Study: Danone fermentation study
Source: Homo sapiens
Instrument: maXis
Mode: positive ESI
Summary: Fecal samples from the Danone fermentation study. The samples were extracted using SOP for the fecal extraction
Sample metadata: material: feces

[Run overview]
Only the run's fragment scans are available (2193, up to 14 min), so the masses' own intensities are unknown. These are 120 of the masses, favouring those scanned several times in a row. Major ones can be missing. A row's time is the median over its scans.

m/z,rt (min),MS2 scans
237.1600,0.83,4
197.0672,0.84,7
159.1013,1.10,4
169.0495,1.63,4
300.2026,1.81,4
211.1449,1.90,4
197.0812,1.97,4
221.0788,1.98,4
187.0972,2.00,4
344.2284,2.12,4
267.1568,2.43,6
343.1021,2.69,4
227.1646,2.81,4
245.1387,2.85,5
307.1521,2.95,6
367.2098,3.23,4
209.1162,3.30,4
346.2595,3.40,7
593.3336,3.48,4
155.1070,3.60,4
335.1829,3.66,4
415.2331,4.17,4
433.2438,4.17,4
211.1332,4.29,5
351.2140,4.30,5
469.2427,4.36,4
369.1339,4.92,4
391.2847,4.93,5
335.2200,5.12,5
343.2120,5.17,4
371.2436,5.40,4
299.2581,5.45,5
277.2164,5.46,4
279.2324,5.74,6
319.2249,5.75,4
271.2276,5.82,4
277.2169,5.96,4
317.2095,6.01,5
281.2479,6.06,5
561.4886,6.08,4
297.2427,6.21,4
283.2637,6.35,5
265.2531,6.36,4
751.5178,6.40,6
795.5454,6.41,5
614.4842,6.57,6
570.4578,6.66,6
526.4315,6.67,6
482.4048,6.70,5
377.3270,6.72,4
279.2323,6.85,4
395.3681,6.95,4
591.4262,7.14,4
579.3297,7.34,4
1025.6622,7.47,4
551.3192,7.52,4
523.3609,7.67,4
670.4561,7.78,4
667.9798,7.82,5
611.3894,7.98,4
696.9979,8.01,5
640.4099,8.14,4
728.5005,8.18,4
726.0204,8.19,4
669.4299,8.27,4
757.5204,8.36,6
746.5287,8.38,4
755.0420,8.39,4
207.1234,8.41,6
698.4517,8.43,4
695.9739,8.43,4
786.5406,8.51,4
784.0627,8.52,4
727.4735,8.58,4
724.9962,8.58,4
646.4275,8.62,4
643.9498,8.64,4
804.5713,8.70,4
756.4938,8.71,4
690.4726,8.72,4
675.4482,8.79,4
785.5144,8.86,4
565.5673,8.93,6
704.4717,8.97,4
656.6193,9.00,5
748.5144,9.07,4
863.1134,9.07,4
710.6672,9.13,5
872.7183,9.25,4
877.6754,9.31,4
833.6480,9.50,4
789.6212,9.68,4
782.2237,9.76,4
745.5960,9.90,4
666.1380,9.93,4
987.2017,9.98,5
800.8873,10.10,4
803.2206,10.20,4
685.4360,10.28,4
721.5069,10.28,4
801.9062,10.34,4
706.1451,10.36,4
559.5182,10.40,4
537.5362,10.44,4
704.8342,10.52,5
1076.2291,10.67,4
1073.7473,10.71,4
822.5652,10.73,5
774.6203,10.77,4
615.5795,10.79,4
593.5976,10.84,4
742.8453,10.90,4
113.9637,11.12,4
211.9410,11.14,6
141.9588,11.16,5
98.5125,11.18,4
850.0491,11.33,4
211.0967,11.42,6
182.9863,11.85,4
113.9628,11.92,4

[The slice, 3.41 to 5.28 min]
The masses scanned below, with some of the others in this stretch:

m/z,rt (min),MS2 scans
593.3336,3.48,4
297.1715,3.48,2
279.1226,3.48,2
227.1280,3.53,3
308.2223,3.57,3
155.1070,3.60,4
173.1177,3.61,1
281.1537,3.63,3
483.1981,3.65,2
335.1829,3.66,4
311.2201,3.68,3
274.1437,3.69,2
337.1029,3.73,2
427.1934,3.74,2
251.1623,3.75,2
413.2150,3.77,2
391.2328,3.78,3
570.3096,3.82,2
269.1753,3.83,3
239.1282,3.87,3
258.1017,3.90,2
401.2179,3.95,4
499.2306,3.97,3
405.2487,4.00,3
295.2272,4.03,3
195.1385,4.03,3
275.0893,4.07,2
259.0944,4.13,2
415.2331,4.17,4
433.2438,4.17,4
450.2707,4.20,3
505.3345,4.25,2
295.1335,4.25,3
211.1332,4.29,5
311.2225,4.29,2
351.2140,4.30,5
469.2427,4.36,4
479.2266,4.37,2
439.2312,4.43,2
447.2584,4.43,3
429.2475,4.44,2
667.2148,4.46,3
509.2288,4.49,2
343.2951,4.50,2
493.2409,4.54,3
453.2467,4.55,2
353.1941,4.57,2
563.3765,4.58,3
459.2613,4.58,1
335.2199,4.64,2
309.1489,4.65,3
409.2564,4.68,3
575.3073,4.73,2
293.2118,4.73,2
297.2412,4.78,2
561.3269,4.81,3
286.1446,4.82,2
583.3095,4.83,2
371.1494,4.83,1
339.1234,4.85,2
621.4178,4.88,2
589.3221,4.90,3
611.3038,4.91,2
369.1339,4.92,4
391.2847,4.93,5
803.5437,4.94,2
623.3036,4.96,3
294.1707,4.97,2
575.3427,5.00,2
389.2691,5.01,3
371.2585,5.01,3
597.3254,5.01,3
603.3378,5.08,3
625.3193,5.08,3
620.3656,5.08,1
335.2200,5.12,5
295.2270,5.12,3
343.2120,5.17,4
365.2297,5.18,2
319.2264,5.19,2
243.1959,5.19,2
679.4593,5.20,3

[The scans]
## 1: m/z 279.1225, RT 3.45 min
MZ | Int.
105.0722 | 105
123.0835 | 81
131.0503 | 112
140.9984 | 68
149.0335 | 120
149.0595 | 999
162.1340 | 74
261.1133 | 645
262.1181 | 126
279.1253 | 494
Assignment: Fragments: 261.1133 C15H17O4+, 149.0595 C9H9O2+. Composition C15H19O5+; not identified further. Confidence 0.97.

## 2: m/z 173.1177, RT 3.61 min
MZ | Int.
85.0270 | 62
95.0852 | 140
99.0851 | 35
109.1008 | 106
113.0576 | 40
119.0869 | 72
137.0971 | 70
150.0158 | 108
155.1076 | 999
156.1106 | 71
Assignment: Composition C9H17O3+; not identified further. Another ion of the same compound would help confirm this. Confidence 0.93.

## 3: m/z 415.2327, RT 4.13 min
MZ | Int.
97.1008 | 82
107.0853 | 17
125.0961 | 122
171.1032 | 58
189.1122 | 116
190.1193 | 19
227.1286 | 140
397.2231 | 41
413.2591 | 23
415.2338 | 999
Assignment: Fragments: 397.2231 C21H33O7+, 227.1286 C12H19O4+, 189.1122 C9H17O4+, 125.0961 C8H13O+, 107.0853 C8H11+, 97.1008 C7H13+. Composition C21H35O8+; not identified further. Confidence 0.96.

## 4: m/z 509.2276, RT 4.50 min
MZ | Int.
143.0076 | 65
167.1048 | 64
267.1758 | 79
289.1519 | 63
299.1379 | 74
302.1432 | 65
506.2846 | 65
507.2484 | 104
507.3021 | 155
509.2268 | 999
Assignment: Formula: undetermined. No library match.

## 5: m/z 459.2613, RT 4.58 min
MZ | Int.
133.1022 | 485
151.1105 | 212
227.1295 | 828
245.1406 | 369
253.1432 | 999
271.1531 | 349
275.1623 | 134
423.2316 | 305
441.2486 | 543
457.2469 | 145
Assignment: Tentative formulas, best first: C24H35N4O5+, score 0.20. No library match.

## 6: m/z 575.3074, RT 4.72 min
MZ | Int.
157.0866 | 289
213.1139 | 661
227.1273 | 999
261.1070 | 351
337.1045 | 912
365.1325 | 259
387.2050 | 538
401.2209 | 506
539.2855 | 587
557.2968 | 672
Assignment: Mass differences fit H2O to 557.2968, 2 H2O to 539.2855. Tentative composition C28H47O12+. A better scan would help confirm this.

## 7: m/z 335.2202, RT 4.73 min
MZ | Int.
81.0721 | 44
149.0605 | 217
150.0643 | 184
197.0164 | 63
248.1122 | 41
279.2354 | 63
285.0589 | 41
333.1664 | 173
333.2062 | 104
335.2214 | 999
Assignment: Tentative composition C18H32NaO4+. A better scan would help confirm this.

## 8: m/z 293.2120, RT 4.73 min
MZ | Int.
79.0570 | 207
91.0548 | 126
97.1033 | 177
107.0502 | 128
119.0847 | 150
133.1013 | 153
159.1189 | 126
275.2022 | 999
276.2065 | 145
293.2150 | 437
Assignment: Mass differences fit H2O to 275.2022. Assigned ions: 133.1013 C10H13+, 119.0847 C9H11+. Composition C18H29O3+; not identified further.

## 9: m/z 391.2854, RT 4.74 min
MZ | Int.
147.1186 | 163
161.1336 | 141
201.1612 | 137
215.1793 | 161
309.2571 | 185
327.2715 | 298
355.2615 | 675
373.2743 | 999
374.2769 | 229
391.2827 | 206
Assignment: Mass differences fit H2O to 373.2743. Composition C24H39O4+; not identified further. A better scan would help confirm this.

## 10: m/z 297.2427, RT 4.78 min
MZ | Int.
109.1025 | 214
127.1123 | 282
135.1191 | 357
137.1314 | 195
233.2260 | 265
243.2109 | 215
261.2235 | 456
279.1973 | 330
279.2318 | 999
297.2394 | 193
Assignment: Mass differences fit H2O to 279.2318, 3 H2O to 243.2109, CH2O2 + H2O to 233.2260. Assigned product ions: 279.2318 C18H31O2+, 233.2260 C17H29+, 127.1123 C8H15O+. Composition C18H33O3+; not identified further.

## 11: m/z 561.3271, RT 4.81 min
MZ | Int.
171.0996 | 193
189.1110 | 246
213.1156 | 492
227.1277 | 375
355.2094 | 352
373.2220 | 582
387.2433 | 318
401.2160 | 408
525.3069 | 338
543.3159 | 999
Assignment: Mass differences fit H2O to 543.3159, 2 H2O to 525.3069. Tentative composition C28H49O11+. A better scan would help confirm this.

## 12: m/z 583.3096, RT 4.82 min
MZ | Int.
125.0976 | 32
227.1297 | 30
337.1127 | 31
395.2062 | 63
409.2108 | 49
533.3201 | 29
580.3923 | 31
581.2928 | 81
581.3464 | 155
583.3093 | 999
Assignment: Composition C28H48NaO11+; not identified further. Another ion of the same compound would help confirm this.

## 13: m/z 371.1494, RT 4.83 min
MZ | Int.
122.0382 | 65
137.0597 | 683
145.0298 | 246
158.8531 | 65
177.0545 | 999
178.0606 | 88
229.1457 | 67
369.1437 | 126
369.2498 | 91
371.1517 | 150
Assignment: Assigned ions: 177.0545 C10H9O3+, 137.0597 C8H9O2+. Composition C21H23O6+; not identified further. Confidence 0.94.

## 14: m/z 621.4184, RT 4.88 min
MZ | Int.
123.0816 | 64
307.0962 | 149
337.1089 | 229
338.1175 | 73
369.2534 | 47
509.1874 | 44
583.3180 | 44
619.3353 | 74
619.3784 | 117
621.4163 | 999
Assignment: Tentative composition C30H62NaO11+. Another ion of the same compound would help confirm this.

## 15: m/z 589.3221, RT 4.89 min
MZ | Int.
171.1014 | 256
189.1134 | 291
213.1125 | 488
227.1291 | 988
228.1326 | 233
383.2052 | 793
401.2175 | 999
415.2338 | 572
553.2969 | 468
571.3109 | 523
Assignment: Mass differences fit H2O to 571.3109. Fragment formulas: 571.3109 C29H47O11+, 415.2338 C21H35O8+, 401.2175 C20H33O8+, 383.2052 C20H31O7+, 213.1125 C11H17O4+, 171.1014 C9H15O3+. Tentative composition C29H49O12+.

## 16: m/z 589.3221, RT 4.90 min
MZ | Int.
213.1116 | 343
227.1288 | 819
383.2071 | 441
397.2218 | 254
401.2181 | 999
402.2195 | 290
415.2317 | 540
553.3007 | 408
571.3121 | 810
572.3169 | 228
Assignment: Mass differences fit H2O to 571.3121, 2 H2O to 553.3007. Fragment formulas: 571.3121 C29H47O11+, 415.2317 C21H35O8+, 401.2181 C20H33O8+, 227.1288 C12H19O4+. Tentative composition C29H49O12+.

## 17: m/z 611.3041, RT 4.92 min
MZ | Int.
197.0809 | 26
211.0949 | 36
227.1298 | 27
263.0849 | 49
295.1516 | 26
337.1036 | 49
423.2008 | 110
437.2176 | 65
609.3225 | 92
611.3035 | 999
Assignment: Composition C29H48NaO12+; not identified further. A better scan would help confirm this.

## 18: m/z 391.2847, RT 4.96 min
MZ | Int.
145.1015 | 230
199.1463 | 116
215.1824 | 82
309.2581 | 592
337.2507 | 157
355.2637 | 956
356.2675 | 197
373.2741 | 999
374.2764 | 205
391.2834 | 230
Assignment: Mass differences fit H2O to 373.2741, 2 H2O to 355.2637. [M+H]+ of C24H38O4; best candidate, uncertain: 12-Ketolithocholic acid, CC(CCC(=O)O)C1CCC2C3CCC4CC(O)CCC4(C)C3CC(=O)C12C. Confidence 0.59.
Ranked candidates for C24H38O4 [M+H]+: 12-Ketolithocholic acid, CC(CCC(=O)O)C1CCC2C3CCC4CC(O)CCC4(C)C3CC(=O)C12C, p=0.59; CC(CCC(=O)O)C1CCC2C3CCC4CCCCC4(C)C3C(=O)C(O)C12C, p=0.07; 3beta-Hydroxy-11-oxo-5beta-cholan-24-oic Acid, CC(CCC(=O)O)C1CCC2C3CCC4CC(O)CCC4(C)C3C(=O)CC12C, p=0.04; 3a,7k-chenodeoxy-cholic-acid, CC(CCC(=O)O)C1CCC2C3C(=O)CC4CC(O)CCC4(C)C3CCC12C, p=0.04; 7beta-Hydroxy-12-oxo-5beta-cholan-24-oic Acid, CC(CCC(=O)O)C1CCC2C3C(O)CC4CCCCC4(C)C3CC(=O)C12C, p=0.04; not listed, p=0.22

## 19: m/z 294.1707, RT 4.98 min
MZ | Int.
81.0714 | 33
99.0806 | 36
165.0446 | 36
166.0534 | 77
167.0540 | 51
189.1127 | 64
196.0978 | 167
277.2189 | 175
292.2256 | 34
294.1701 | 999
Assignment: Small ions: 99.0806 C6H11O+. Formula: undetermined. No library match.

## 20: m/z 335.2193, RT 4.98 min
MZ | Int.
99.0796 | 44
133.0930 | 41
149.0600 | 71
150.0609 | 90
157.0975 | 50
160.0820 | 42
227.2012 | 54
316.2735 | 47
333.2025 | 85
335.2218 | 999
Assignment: Small ions: 157.0975 C7H13N2O2+. Formula: undetermined. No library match.

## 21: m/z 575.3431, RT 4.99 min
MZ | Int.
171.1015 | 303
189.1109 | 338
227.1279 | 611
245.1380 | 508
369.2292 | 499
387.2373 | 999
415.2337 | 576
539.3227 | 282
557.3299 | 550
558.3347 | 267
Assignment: Mass differences fit 2 H2O to 539.3227. Assigned product ions: 387.2373 C20H35O7+, 227.1279 C12H19O4+. Tentative composition C29H51O11+.

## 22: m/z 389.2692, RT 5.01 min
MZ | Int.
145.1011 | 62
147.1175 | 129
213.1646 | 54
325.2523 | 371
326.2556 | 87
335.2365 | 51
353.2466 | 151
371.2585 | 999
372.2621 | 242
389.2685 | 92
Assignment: Mass differences fit H2O to 371.2585, CH2O2 + H2O to 325.2523. Fragments: 371.2585 C24H35O3+, 325.2523 C23H33O+. [M+H]+ of C24H36O4; a weak lead is 3,12-Diketocholanic acid, CC(CCC(=O)O)C1CCC2C3CCC4CC(=O)CCC4(C)C3CC(=O)C12C or something close to it. Confidence 0.51. Class: Steroids and steroid derivatives.
Ranked candidates for C24H36O4 [M+H]+: 3,12-Diketocholanic acid, CC(CCC(=O)O)C1CCC2C3CCC4CC(=O)CCC4(C)C3CC(=O)C12C, p=0.32; 7,12-Dioxo-5beta-cholan-24-oic acid, CC(CCC(=O)O)C1CCC2C3C(=O)CC4CCCCC4(C)C3CC(=O)C12C, p=0.05; not listed, p=0.63

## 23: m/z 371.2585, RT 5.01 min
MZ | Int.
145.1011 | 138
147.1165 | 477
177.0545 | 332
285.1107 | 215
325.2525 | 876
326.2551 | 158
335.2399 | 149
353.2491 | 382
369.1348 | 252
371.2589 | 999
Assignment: Elutes with scan 22, and together they fit one molecule, C24H36O4, as [M+H]+ there and [M+H-H2O]+ here. The ion is then C24H35O3+.

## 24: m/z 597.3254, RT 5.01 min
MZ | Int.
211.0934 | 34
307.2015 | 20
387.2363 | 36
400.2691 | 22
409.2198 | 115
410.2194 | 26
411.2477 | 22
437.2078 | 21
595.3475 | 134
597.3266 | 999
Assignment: Composition C29H50NaO11+; not identified further. A better scan would help confirm this.

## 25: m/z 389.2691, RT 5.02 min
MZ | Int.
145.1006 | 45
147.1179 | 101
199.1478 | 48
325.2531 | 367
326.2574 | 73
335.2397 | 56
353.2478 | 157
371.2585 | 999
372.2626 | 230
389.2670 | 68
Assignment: Mass differences fit H2O to 371.2585, 2 H2O to 353.2478, CH2O2 + H2O to 325.2531. Fragment formulas: 371.2585 C24H35O3+, 325.2531 C23H33O+. [M+H]+ of C24H36O4; a weak lead is 3,12-Diketocholanic acid, CC(CCC(=O)O)C1CCC2C3CCC4CC(=O)CCC4(C)C3CC(=O)C12C or something close to it. Confidence 0.51. Class: Steroids and steroid derivatives.
Ranked candidates for C24H36O4 [M+H]+: 3,12-Diketocholanic acid, CC(CCC(=O)O)C1CCC2C3CCC4CC(=O)CCC4(C)C3CC(=O)C12C, p=0.32; 7,12-Dioxo-5beta-cholan-24-oic acid, CC(CCC(=O)O)C1CCC2C3C(=O)CC4CCCCC4(C)C3CC(=O)C12C, p=0.05; not listed, p=0.63

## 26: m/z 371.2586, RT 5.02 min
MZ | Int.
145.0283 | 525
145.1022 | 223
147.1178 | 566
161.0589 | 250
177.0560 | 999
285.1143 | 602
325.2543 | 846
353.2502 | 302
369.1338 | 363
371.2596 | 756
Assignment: Appears at about the same time as scan 22, and together they fit one molecule, C24H36O4, as [M+H]+ there and [M+H-H2O]+ here. So this ion is probably C24H35O3+.

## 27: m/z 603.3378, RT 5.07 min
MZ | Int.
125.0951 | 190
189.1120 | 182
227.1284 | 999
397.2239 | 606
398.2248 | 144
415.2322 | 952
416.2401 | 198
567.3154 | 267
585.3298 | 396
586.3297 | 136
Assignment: Mass differences fit 2 H2O to 567.3154. Fragments: 415.2322 C21H35O8+, 397.2239 C21H33O7+, 227.1284 C12H19O4+. Tentative composition C30H51O12+.

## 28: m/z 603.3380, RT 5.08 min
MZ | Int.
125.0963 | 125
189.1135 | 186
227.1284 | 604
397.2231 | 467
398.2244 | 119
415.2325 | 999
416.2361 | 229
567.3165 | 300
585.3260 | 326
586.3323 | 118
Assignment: Mass differences fit H2O to 585.3260, 2 H2O to 567.3165. Peaks explained: 585.3260 C30H49O11+, 415.2325 C21H35O8+, 397.2231 C21H33O7+, 227.1284 C12H19O4+. Tentative composition C30H51O12+.

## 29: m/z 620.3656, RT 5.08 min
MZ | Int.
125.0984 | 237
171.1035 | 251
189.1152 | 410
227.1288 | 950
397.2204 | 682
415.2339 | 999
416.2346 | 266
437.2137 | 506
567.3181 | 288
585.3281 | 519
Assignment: Fragment formulas: 585.3281 C30H49O11+, 415.2339 C21H35O8+, 227.1288 C12H19O4+. Composition C30H54NO12+; not identified further. Confidence 0.93.

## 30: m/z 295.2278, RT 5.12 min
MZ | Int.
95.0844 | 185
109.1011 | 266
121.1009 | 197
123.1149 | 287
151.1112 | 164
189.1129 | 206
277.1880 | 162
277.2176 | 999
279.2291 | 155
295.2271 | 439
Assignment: Mass differences fit H2O to 277.2176. Fragment formulas: 277.2176 C18H29O2+, 151.1112 C10H15O+, 121.1009 C9H13+, 109.1011 C8H13+. Composition C18H31O3+; not identified further.

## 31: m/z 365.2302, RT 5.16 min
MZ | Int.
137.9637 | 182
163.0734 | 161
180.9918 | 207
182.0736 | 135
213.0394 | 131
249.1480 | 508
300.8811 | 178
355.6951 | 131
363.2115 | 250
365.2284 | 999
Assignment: Tentative composition C19H34NaO5+. Another ion of the same compound would help confirm this.

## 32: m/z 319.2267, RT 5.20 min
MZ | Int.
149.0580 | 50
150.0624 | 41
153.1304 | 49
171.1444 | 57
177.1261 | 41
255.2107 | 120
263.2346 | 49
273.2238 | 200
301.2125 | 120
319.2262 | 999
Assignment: Mass differences fit CH2O2 + H2O to 255.2107. Ion C20H31O3+, likely [M+H]+ of C20H30O3; structure open.

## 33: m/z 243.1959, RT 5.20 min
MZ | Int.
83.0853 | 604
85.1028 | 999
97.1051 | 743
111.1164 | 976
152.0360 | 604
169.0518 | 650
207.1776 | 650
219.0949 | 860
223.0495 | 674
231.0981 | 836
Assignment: Tentative composition C14H27O3+. A better scan would help confirm this.

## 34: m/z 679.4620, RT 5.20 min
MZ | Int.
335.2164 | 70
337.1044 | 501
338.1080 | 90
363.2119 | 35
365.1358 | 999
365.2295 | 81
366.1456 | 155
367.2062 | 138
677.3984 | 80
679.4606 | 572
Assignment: Tentative composition C33H68NaO12+. Another ion of the same compound would help confirm this.

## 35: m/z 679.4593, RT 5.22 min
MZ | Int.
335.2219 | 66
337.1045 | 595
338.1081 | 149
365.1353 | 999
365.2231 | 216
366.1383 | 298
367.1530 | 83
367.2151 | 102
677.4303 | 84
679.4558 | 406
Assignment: Tentative composition C33H68NaO12+. Another ion of the same compound would help confirm this.

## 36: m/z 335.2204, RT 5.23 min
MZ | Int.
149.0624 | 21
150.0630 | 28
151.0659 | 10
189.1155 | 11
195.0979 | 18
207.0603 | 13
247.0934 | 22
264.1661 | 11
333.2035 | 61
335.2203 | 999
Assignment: Tentative composition C18H32NaO4+. A better scan would help confirm this.

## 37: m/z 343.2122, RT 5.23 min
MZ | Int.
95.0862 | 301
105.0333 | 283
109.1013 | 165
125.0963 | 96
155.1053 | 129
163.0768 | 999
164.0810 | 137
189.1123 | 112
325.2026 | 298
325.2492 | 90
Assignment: Mass differences fit H2O to 325.2026. Assigned product ions: 325.2026 C18H29O5+, 189.1123 C9H17O4+, 125.0963 C8H13O+, 109.1013 C8H13+, 105.0333 C7H5O+, 95.0862 C7H11+. Tentative composition C18H31O6+.

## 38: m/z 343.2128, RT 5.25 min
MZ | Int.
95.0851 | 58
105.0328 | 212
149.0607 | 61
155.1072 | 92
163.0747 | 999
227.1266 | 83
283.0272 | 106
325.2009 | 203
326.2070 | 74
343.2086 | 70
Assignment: Ion C18H31O6+, likely [M+H]+ of C18H30O6; structure open. A better scan would help confirm this. Confidence 0.72.
Ranked candidates for C18H30O6 [M+H]+: COC1COC(=O)CCCC(C)C(OC)COC(=O)CC=CC1C, p=0.31; not listed, p=0.69

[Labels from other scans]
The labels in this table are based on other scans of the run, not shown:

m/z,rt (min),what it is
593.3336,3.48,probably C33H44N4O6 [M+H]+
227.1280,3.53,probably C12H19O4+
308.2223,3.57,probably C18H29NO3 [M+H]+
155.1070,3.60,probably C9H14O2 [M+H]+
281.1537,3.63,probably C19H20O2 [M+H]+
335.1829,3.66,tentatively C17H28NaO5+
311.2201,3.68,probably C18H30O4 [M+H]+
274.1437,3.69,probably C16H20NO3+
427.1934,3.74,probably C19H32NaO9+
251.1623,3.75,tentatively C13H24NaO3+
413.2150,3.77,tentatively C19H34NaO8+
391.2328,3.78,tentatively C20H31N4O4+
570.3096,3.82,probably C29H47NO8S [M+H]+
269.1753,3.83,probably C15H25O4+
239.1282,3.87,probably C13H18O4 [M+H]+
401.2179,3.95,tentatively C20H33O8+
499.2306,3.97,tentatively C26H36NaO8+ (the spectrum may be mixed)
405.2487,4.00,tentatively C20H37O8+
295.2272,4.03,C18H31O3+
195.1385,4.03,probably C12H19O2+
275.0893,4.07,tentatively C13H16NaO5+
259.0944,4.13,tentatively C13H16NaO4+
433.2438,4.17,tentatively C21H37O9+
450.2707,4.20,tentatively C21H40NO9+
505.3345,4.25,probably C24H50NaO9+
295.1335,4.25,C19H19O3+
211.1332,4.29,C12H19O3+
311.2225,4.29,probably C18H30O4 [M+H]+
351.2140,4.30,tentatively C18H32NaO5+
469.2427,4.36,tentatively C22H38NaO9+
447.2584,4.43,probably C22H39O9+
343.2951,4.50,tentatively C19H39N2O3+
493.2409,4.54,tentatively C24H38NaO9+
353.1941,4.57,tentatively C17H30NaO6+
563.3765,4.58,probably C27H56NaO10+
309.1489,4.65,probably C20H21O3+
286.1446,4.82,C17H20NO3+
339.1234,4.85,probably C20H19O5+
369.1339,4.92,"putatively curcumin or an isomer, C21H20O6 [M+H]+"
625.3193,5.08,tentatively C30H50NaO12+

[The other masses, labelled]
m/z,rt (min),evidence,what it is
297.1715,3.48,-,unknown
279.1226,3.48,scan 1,C15H19O5+
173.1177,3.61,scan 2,probably C9H17O3+
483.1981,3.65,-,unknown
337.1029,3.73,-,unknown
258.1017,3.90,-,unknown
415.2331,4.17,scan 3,C21H35O8+
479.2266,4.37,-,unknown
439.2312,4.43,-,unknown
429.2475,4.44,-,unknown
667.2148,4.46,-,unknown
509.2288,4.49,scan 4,unknown
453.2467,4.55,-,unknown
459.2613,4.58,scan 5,unknown
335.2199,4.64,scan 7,tentatively C18H32NaO4+
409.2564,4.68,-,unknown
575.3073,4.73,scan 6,tentatively C28H47O12+
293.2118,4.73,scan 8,probably C18H29O3+
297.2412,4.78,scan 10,probably C18H33O3+
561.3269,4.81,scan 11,tentatively C28H49O11+
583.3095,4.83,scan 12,probably C28H48NaO11+
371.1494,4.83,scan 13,C21H23O6+
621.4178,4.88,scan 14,tentatively C30H62NaO11+
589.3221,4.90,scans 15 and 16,tentatively C29H49O12+
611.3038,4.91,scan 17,probably C29H48NaO12+
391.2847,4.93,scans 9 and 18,"tentatively 12-Ketolithocholic acid, C24H38O4 [M+H]+"
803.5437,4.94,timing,probably [2M+Na]+ of the molecule that gives 391.2847 (tentatively 12-Ketolithocholic acid)
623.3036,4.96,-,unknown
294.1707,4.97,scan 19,unknown
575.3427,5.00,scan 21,tentatively C29H51O11+
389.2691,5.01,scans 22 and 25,"tentatively 3,12-Diketocholanic acid or an isomer, C24H36O4 [M+H]+"
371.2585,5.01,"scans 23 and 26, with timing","probably [M+H-H2O]+ of the molecule that gives 389.2691 (tentatively 3,12-Diketocholanic acid or an isomer)"
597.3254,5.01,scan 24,probably C29H50NaO11+
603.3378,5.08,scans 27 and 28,tentatively C30H51O12+
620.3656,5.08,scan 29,C30H54NO12+
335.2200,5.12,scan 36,tentatively C18H32NaO4+
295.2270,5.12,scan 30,probably C18H31O3+
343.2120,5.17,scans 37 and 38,probably C18H30O6 [M+H]+
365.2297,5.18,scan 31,tentatively C19H34NaO5+
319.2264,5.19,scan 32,probably C20H30O3 [M+H]+
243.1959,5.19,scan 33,tentatively C14H27O3+
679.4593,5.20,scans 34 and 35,tentatively C33H68NaO12+

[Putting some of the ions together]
- At 4.93 min, 2 masses probably come from one molecule, tentatively 12-Ketolithocholic acid (C24H38O4): 391.2847 [M+H]+ and 803.5437 [2M+Na]+.
- At 5.01 min, 2 masses probably come from one molecule, tentatively 3,12-Diketocholanic acid or an isomer (C24H36O4): 389.2691 [M+H]+ and 371.2585 [M+H-H2O]+.